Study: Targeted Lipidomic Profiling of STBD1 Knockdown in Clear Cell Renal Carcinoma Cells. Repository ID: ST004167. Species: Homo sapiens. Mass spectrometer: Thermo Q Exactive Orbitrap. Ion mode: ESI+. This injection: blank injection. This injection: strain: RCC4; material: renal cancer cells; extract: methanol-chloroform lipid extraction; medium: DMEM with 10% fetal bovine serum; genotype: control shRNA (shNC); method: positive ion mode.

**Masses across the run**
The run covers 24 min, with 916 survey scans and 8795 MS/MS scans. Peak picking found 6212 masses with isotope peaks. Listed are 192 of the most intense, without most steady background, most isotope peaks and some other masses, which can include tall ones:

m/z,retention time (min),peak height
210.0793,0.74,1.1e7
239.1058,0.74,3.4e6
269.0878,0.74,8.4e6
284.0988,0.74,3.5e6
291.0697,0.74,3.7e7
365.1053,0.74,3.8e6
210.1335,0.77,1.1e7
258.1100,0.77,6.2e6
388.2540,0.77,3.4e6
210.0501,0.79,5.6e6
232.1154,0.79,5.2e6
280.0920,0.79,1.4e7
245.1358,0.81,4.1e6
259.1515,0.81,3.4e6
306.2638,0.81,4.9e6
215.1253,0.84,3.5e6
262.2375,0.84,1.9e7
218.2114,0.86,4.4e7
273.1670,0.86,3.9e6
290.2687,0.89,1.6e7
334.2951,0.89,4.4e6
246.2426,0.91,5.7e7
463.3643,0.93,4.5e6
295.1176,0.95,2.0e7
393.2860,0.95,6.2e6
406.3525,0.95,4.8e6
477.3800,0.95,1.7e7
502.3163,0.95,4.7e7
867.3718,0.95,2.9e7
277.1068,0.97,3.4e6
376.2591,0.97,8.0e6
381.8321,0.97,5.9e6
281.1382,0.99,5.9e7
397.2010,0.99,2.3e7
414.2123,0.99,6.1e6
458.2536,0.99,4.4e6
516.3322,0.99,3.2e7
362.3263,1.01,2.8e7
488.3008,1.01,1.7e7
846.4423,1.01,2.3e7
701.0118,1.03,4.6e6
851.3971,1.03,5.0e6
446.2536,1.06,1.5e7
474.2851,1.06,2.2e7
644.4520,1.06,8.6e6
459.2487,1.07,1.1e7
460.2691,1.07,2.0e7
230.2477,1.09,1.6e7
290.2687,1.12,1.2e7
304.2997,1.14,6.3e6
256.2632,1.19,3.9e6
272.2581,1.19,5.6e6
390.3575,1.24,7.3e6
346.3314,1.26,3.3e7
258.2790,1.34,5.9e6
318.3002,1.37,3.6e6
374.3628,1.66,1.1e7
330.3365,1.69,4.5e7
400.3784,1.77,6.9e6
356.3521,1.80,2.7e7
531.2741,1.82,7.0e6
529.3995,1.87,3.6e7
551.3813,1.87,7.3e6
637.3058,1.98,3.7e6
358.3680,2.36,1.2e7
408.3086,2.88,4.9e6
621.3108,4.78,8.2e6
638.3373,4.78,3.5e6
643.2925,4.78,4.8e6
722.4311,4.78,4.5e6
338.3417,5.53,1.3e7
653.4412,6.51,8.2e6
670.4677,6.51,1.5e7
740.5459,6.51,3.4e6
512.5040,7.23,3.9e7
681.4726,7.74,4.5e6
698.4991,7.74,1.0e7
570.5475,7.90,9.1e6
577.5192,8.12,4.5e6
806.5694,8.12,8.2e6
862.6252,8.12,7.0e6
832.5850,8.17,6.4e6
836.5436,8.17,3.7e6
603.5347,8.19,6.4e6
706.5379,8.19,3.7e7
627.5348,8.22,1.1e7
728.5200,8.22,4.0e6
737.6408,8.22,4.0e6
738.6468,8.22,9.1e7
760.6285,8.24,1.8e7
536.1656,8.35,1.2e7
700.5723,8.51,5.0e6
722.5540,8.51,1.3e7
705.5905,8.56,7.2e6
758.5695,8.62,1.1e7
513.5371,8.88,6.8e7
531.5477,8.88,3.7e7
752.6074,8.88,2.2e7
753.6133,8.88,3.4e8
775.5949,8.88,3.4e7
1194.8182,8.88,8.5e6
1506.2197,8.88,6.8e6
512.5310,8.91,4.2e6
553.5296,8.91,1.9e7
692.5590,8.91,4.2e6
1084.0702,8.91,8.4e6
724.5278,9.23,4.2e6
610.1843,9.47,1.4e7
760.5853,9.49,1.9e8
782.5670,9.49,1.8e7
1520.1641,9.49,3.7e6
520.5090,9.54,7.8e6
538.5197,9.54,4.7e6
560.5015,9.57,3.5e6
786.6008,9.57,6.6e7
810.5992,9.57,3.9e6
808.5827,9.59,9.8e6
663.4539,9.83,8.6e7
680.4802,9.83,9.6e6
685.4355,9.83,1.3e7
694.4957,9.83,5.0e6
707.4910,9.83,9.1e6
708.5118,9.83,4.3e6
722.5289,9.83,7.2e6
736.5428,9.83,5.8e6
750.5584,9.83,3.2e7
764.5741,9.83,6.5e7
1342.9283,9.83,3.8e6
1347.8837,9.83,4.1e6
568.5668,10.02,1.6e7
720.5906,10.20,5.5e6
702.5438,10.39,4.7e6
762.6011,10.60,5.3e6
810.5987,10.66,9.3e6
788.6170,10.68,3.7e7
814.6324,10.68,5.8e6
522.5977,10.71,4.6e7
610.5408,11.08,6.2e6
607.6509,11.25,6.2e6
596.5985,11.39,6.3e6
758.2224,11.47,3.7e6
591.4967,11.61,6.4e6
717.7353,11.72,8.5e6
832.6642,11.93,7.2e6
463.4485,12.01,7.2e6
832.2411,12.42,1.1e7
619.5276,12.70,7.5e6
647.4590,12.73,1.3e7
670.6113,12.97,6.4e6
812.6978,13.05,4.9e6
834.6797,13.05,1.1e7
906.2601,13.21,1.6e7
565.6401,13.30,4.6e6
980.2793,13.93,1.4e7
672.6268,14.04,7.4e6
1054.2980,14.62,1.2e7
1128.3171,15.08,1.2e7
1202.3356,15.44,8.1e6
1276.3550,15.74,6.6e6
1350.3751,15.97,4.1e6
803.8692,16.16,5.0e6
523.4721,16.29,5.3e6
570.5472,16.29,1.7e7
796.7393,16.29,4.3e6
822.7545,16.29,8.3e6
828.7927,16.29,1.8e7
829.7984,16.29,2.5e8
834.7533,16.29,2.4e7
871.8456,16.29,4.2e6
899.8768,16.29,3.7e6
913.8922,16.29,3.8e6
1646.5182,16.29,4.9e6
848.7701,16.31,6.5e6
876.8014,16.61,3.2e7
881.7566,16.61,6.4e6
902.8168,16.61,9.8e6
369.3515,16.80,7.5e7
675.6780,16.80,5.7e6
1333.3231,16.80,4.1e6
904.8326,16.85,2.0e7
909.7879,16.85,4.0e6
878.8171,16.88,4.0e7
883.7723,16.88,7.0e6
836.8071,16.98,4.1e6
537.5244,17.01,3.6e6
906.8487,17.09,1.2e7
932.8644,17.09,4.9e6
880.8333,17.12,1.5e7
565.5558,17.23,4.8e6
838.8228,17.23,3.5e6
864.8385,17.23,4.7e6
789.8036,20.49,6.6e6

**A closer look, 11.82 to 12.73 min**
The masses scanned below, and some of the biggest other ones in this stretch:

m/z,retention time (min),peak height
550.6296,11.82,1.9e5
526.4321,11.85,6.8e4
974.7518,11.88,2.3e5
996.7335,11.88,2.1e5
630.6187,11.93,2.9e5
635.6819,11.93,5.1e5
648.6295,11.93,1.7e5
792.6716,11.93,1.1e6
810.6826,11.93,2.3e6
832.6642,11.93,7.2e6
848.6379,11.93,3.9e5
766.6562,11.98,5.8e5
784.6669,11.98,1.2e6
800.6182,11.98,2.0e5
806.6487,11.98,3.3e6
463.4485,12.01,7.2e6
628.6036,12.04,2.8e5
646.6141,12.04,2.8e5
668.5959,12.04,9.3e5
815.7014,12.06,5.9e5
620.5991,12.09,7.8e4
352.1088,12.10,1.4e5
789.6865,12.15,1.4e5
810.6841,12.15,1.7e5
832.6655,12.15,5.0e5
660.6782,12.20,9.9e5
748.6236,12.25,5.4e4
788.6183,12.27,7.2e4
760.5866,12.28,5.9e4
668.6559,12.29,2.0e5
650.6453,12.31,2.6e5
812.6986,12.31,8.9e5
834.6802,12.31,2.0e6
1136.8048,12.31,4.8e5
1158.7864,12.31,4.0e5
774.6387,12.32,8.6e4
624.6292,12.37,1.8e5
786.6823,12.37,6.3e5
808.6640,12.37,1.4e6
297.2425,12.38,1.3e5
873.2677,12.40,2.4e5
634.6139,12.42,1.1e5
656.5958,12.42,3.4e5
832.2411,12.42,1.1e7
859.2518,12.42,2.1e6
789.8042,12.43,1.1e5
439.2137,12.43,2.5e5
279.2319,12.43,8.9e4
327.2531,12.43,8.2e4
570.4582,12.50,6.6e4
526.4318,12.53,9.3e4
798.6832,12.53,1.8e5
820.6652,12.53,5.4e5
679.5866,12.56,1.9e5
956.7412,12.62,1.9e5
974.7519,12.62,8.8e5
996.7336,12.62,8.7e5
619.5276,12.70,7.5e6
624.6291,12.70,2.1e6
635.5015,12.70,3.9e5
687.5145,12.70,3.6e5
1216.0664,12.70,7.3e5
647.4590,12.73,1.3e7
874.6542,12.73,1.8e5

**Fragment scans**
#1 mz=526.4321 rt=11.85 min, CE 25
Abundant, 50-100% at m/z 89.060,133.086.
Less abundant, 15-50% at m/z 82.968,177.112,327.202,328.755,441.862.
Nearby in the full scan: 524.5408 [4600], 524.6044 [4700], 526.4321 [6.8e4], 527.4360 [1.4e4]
Tentative composition C27H60NO8+. The call may need more than this one scan. Estimated probability 0.72.
Candidates for C27H56O8 [M+NH4]+, with the chance of each: CCCCCCCCCCCCCOCCOCCOCCOCCOCCOCCOCCO, p=0.11 | CC(C)CCCCCCCCCCOCCOCCOCCOCCOCCOCCOCCO, p=0.09 | something else, p=0.80

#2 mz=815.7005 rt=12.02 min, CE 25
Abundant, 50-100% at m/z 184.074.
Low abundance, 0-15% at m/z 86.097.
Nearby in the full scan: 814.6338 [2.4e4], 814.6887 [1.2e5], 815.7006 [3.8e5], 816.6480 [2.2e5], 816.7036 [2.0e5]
SM 42:1;O2, C47H95N2O6P, [M+H]+; sphingomyelin by its class-specific fragments.
Peak formulas, by exact mass: 86.097 C5H12N+ | 184.074 C5H15NO4P+

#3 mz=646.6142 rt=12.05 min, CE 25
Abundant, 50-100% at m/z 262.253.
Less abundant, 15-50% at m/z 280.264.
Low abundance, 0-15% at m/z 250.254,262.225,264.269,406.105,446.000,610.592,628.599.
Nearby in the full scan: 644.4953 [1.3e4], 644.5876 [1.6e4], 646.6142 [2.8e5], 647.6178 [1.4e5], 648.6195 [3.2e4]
C42H80NO3+; most likely C42H79NO3 as [M+H]+. No structure assigned. Estimated probability 0.98. Class: Fatty Acyls.
Peak formulas, by exact mass: 250.254 C17H32N+ | 262.253 C18H32N+ | 280.264 C18H34NO+

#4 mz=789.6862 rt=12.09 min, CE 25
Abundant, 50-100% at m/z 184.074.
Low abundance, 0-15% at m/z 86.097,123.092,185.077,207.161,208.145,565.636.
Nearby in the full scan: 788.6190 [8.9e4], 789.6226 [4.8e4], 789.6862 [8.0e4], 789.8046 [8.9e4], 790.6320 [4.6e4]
C45H94N2O6P+; most likely C45H93N2O6P as [M+H]+. No structure assigned. Estimated probability 0.92. Class: Sphingolipids.
Peak formulas, by exact mass: 184.074 C5H15NO4P+

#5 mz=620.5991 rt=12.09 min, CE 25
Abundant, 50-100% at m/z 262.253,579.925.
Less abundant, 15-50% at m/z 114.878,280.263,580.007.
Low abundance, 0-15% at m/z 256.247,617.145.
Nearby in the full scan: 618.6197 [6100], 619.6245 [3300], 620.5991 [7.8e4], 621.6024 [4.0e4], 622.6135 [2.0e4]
Tentative composition C40H78NO3+.

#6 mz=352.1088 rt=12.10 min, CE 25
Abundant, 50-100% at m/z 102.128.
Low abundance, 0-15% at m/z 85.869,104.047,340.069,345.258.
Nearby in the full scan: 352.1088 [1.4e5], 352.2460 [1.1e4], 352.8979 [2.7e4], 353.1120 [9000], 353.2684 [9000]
Low-mass fragments fit 102.128 C6H16N+. Formula candidates: C9H22NO13+ 0.47.

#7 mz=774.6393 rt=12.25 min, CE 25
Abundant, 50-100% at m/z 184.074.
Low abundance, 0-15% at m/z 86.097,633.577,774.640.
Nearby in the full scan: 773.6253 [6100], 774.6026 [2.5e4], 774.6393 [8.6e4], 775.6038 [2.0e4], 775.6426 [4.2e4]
Level 3: PC O-36:1 | C44H88NO7P | [M+H]+. Sum composition; the individual chains are not resolved.
Peak formulas, by exact mass: 184.074 C5H15NO4P+ | 774.640 precursor

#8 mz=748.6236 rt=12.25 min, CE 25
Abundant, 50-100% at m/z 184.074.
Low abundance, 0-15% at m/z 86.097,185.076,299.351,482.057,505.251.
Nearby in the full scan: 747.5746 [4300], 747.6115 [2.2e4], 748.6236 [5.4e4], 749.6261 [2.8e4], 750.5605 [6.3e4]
Lipid: PC O-34:0 (C42H86NO7P, [M+H]+). Sum composition; the individual chains are not resolved.
Peak formulas, by exact mass: 86.097 C5H12N+ | 184.074 C5H15NO4P+

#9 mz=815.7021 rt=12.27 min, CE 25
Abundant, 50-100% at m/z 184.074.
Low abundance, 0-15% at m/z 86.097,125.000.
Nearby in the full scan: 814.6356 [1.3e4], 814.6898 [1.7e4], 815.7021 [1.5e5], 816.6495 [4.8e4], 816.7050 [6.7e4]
sphingomyelin; SM 42:1;O2; C47H95N2O6P; [M+H]+. Only the total of carbons and double bonds is known.
Peak formulas, by exact mass: 184.074 C5H15NO4P+

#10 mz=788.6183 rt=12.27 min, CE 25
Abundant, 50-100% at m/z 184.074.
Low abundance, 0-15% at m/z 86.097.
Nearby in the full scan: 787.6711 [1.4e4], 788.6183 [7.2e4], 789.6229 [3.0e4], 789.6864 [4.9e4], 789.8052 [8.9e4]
phosphatidylcholine; PC 36:1; C44H86NO8P; [M+H]+.
Peak formulas, by exact mass: 184.074 C5H15NO4P+

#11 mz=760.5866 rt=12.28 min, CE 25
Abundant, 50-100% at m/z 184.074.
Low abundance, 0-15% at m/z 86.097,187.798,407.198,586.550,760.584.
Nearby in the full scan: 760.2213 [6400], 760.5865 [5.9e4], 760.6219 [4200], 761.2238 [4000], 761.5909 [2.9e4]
Lipid: PC 34:1 (C42H82NO8P, [M+H]+).
Peak formulas, by exact mass: 86.097 C5H12N+ | 184.074 C5H15NO4P+ | 760.584 precursor

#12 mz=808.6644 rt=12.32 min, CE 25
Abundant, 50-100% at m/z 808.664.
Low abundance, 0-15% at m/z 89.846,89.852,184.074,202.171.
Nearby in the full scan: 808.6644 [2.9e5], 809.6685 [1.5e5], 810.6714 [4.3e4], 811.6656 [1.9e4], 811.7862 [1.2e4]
Composition C46H91NNaO8+; not identified further. Another ion of the same compound would help confirm this.

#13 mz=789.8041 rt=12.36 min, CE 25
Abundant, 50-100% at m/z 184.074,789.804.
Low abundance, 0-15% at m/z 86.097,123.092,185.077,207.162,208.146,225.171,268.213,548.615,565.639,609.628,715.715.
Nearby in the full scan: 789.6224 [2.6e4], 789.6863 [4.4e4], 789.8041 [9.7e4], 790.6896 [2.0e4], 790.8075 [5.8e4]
Low-mass fragments fit 123.092 C7H11N2+, 86.097 C5H12N+.

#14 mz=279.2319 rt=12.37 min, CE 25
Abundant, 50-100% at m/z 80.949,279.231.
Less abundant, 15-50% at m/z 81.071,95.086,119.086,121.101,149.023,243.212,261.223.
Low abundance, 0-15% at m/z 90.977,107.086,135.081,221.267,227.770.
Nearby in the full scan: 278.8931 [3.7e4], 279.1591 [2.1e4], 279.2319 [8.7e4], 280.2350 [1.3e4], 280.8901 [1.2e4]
Mass differences fit H2O to 261.223, 2 H2O to 243.212. Low-mass fragments fit 135.081 C9H11O+, 121.101 C9H13+, 119.086 C9H11+, 107.086 C8H11+, 95.086 C7H11+, 81.071 C6H9+.

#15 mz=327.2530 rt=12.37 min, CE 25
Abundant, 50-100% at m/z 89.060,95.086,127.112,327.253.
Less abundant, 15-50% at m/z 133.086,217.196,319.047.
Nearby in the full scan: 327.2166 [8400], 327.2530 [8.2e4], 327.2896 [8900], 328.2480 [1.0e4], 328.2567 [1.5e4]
C19H35O4+; most likely C19H34O4 as [M+H]+. No structure assigned. Estimated probability 0.87.
Peak formulas, by exact mass: 95.086 C7H11+ | 127.112 C8H15O+ | 217.196 C16H25+ | 327.253 precursor

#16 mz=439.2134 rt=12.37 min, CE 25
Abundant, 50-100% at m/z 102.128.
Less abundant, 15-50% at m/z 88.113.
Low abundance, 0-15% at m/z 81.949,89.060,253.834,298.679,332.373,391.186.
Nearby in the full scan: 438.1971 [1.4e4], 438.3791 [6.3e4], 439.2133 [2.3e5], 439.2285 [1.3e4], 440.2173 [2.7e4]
Low-mass fragments fit 102.128 C6H16N+, 88.113 C5H14N+. Formula candidates: C27H27N4O2+ 0.41.

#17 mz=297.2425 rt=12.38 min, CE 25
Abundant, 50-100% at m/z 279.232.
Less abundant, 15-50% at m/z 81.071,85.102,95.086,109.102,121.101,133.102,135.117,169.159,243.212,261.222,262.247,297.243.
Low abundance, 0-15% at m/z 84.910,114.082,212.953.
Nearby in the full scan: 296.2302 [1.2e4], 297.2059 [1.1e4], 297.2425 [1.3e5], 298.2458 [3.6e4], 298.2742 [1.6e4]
Composition C18H33O3+; not identified further. Estimated probability 1.00.
Peak formulas, by exact mass: 81.071 C6H9+ | 85.102 C6H13+ | 95.086 C7H11+ | 109.102 C8H13+ | 121.101 C9H13+ | 133.102 C10H13+ | 135.117 C10H15+ | 169.159 C11H21O+ | 243.212 C18H27+ | 261.222 C18H29O+ | 279.232 C18H31O2+ | 297.243 precursor

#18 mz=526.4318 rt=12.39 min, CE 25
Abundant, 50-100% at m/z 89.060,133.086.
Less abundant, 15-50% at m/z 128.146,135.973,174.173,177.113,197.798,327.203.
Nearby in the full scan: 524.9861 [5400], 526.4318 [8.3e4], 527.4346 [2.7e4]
C27H60NO8+; most likely C27H56O8 as [M+NH4]+. No structure assigned. Estimated probability 0.96. Class: Organooxygen compounds.
Candidates for C27H56O8 [M+NH4]+, with the chance of each: CCCCCCCCCCCCCOCCOCCOCCOCCOCCOCCOCCO, p=0.19 | CCCCCCCCCCCC(C)OCCOCCOCCOCCOCCOCCOCCO (in silico), p=0.10 | something else, p=0.71
Peak formulas, by exact mass: 327.203 C14H31O8+

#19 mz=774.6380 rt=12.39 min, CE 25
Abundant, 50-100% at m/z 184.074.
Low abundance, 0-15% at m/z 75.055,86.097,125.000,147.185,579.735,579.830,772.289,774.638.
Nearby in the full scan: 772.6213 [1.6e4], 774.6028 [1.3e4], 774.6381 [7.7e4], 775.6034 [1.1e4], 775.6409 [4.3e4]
[M+H]+ of PC O-36:1, C44H88NO7P (rule-based lipid annotation). Only the total of carbons and double bonds is known.
Peak formulas, by exact mass: 86.097 C5H12N+ | 184.074 C5H15NO4P+ | 774.638 precursor

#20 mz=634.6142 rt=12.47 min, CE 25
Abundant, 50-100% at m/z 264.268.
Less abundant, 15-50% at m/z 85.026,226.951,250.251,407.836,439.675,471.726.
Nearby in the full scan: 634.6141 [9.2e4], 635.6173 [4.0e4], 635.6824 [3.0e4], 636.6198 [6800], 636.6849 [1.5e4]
Composition C41H80NO3+; not identified further. A better scan would help confirm this.

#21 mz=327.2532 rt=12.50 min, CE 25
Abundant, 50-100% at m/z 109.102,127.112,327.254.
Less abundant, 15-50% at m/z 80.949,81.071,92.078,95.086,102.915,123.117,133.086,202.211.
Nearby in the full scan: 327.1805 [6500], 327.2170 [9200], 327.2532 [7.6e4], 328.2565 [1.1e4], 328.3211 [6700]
Composition C19H35O4+; not identified further. Estimated probability 1.00.
Peak formulas, by exact mass: 81.071 C6H9+ | 95.086 C7H11+ | 109.102 C8H13+ | 123.117 C9H15+ | 127.112 C8H15O+ | 327.254 precursor

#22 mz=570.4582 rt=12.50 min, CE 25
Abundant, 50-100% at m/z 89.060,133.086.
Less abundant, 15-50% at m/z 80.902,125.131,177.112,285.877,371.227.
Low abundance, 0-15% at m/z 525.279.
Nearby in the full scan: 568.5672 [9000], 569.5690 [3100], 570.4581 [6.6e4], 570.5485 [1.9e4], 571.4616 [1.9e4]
Tentative composition C29H64NO9+. The call may need more than this one scan. Estimated probability 0.63.
Peak formulas, by exact mass: 89.060 C4H9O2+ | 133.086 C6H13O3+

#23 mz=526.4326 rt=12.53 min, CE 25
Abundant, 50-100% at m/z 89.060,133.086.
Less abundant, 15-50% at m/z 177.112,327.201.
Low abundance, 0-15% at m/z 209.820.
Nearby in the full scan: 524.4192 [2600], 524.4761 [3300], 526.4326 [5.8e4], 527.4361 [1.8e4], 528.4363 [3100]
C27H60NO8+; most likely C27H56O8 as [M+NH4]+. No structure assigned. Estimated probability 0.98.
Candidates for C27H56O8 [M+NH4]+, with the chance of each: CCCCCCCCCCCCCOCCOCCOCCOCCOCCOCCOCCO, p=0.19 | CCCCCCCCCCCC(C)OCCOCCOCCOCCOCCOCCOCCO (in silico), p=0.10 | something else, p=0.71

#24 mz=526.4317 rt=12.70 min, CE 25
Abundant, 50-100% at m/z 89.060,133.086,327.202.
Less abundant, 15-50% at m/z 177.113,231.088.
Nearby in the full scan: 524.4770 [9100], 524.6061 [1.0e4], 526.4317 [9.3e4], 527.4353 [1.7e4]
C27H60NO8+; most likely C27H56O8 as [M+NH4]+. No structure assigned. Estimated probability 0.98. Class: Organooxygen compounds.
Candidates for C27H56O8 [M+NH4]+, with the chance of each: CCCCCCCCCCCCCOCCOCCOCCOCCOCCOCCOCCO, p=0.19 | CCCCCCCCCCCC(C)OCCOCCOCCOCCOCCOCCOCCO (in silico), p=0.10 | something else, p=0.71

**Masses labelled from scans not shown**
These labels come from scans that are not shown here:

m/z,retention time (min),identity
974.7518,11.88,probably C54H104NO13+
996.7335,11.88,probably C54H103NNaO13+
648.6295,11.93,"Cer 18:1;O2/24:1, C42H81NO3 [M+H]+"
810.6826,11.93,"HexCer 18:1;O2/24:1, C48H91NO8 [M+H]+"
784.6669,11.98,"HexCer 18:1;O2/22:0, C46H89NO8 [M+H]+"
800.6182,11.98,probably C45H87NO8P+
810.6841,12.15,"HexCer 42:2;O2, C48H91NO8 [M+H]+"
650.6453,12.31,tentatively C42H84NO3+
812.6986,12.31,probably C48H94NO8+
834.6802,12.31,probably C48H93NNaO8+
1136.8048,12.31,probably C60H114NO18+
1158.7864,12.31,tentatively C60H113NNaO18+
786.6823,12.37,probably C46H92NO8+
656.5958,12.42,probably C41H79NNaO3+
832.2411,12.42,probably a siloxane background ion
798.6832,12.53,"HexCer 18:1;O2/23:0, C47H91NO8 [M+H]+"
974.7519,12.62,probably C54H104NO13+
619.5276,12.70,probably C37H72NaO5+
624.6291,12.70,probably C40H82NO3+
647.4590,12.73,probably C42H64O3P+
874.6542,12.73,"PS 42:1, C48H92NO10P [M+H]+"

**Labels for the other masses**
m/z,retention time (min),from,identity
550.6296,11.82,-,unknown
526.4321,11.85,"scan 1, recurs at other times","tentatively C27H60NO8+ (perhaps background, or a peak's tail)"
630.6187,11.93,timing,probably [M+H-H2O]+ of the molecule that gives 648.6295 (Cer 18:1;O2/24:1)
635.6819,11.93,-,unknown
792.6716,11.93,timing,probably [M+H-H2O]+ of the molecule that gives 810.6826 (HexCer 18:1;O2/24:1)
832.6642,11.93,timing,probably [M+Na]+ of the molecule that gives 810.6826 (HexCer 18:1;O2/24:1)
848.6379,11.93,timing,probably [M+K]+ of the molecule that gives 810.6826 (HexCer 18:1;O2/24:1)
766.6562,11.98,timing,probably [M+H-H2O]+ of the molecule that gives 784.6669 (HexCer 18:1;O2/22:0)
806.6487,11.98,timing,probably [M+Na]+ of the molecule that gives 784.6669 (HexCer 18:1;O2/22:0)
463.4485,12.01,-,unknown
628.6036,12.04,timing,probably [M+H-H2O]+ of the molecule that gives 646.6141 (C42H79NO3)
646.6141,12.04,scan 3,probably C42H79NO3 [M+H]+
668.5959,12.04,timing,probably [M+Na]+ of the molecule that gives 646.6141 (C42H79NO3)
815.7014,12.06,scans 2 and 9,"SM 42:1;O2, C47H95N2O6P [M+H]+"
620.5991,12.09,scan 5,tentatively C40H78NO3+
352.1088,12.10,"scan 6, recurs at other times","unknown (perhaps background, or a peak's tail)"
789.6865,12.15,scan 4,probably C45H93N2O6P [M+H]+
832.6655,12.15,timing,probably [M+Na]+ of the molecule that gives 810.6841 (HexCer 42:2;O2)
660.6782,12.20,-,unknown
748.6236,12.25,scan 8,"PC O-34:0, C42H86NO7P [M+H]+"
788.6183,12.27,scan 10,"PC 36:1, C44H86NO8P [M+H]+"
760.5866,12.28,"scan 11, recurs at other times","PC 34:1, C42H82NO8P [M+H]+ (perhaps background, or a peak's tail)"
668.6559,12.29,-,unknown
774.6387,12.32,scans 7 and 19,"PC O-36:1, C44H88NO7P [M+H]+"
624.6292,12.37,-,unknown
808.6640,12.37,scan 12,probably C46H91NNaO8+
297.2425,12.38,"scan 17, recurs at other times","C18H33O3+ (perhaps background, or a peak's tail)"
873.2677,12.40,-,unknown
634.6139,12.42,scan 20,probably C41H80NO3+
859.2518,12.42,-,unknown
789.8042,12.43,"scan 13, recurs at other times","unknown (perhaps background, or a peak's tail)"
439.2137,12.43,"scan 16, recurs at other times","unknown (perhaps background, or a peak's tail)"
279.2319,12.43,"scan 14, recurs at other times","unknown (perhaps background, or a peak's tail)"
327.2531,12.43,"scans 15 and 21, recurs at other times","probably C19H34O4 [M+H]+ (perhaps background, or a peak's tail)"
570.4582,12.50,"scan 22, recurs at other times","tentatively C29H64NO9+ (perhaps background, or a peak's tail)"
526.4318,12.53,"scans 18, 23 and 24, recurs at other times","probably C27H56O8 [M+NH4]+ (perhaps background, or a peak's tail)"
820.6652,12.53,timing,probably [M+Na]+ of the molecule that gives 798.6832 (HexCer 18:1;O2/23:0)
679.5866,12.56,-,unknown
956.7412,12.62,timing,probably [M+H-H2O]+ of the molecule that gives 974.7519 (C54H103NO13)
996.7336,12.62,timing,probably [M+Na]+ of the molecule that gives 974.7519 (C54H103NO13)
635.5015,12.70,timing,probably [M+K]+ of the molecule that gives 619.5276 (C37H72O5)
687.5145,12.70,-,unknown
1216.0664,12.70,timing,probably [2M+Na]+ of the molecule that gives 619.5276 (C37H72O5)

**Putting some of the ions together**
- At 11.93 min, 4 masses probably come from one molecule, HexCer 18:1;O2/24:1 (C48H91NO8): 810.6826 [M+H]+, 832.6642 [M+Na]+, 848.6379 [M+K]+ and 792.6716 [M+H-H2O]+.
- At 11.93 min, 2 masses probably come from one molecule, Cer 18:1;O2/24:1 (C42H81NO3): 648.6295 [M+H]+ and 630.6187 [M+H-H2O]+.
- At 11.98 min, 3 masses probably come from one molecule, HexCer 18:1;O2/22:0 (C46H89NO8): 784.6669 [M+H]+, 806.6487 [M+Na]+ and 766.6562 [M+H-H2O]+.
- At 12.04 min, 3 masses probably come from one molecule, C42H79NO3: 646.6141 [M+H]+, 668.5959 [M+Na]+ and 628.6036 [M+H-H2O]+.
- At 12.15 min, 2 masses probably come from one molecule, HexCer 42:2;O2 (C48H91NO8): 810.6841 [M+H]+ and 832.6655 [M+Na]+.
- At 12.53 min, 2 masses probably come from one molecule, HexCer 18:1;O2/23:0 (C47H91NO8): 798.6832 [M+H]+ and 820.6652 [M+Na]+.
- At 12.62 min, 3 masses probably come from one molecule, C54H103NO13: 974.7519 [M+H]+, 996.7336 [M+Na]+ and 956.7412 [M+H-H2O]+.
- At 12.70 min, 3 masses probably come from one molecule, C37H72O5: 619.5276 [M+Na]+, 635.5015 [M+K]+ and 1216.0664 [2M+Na]+.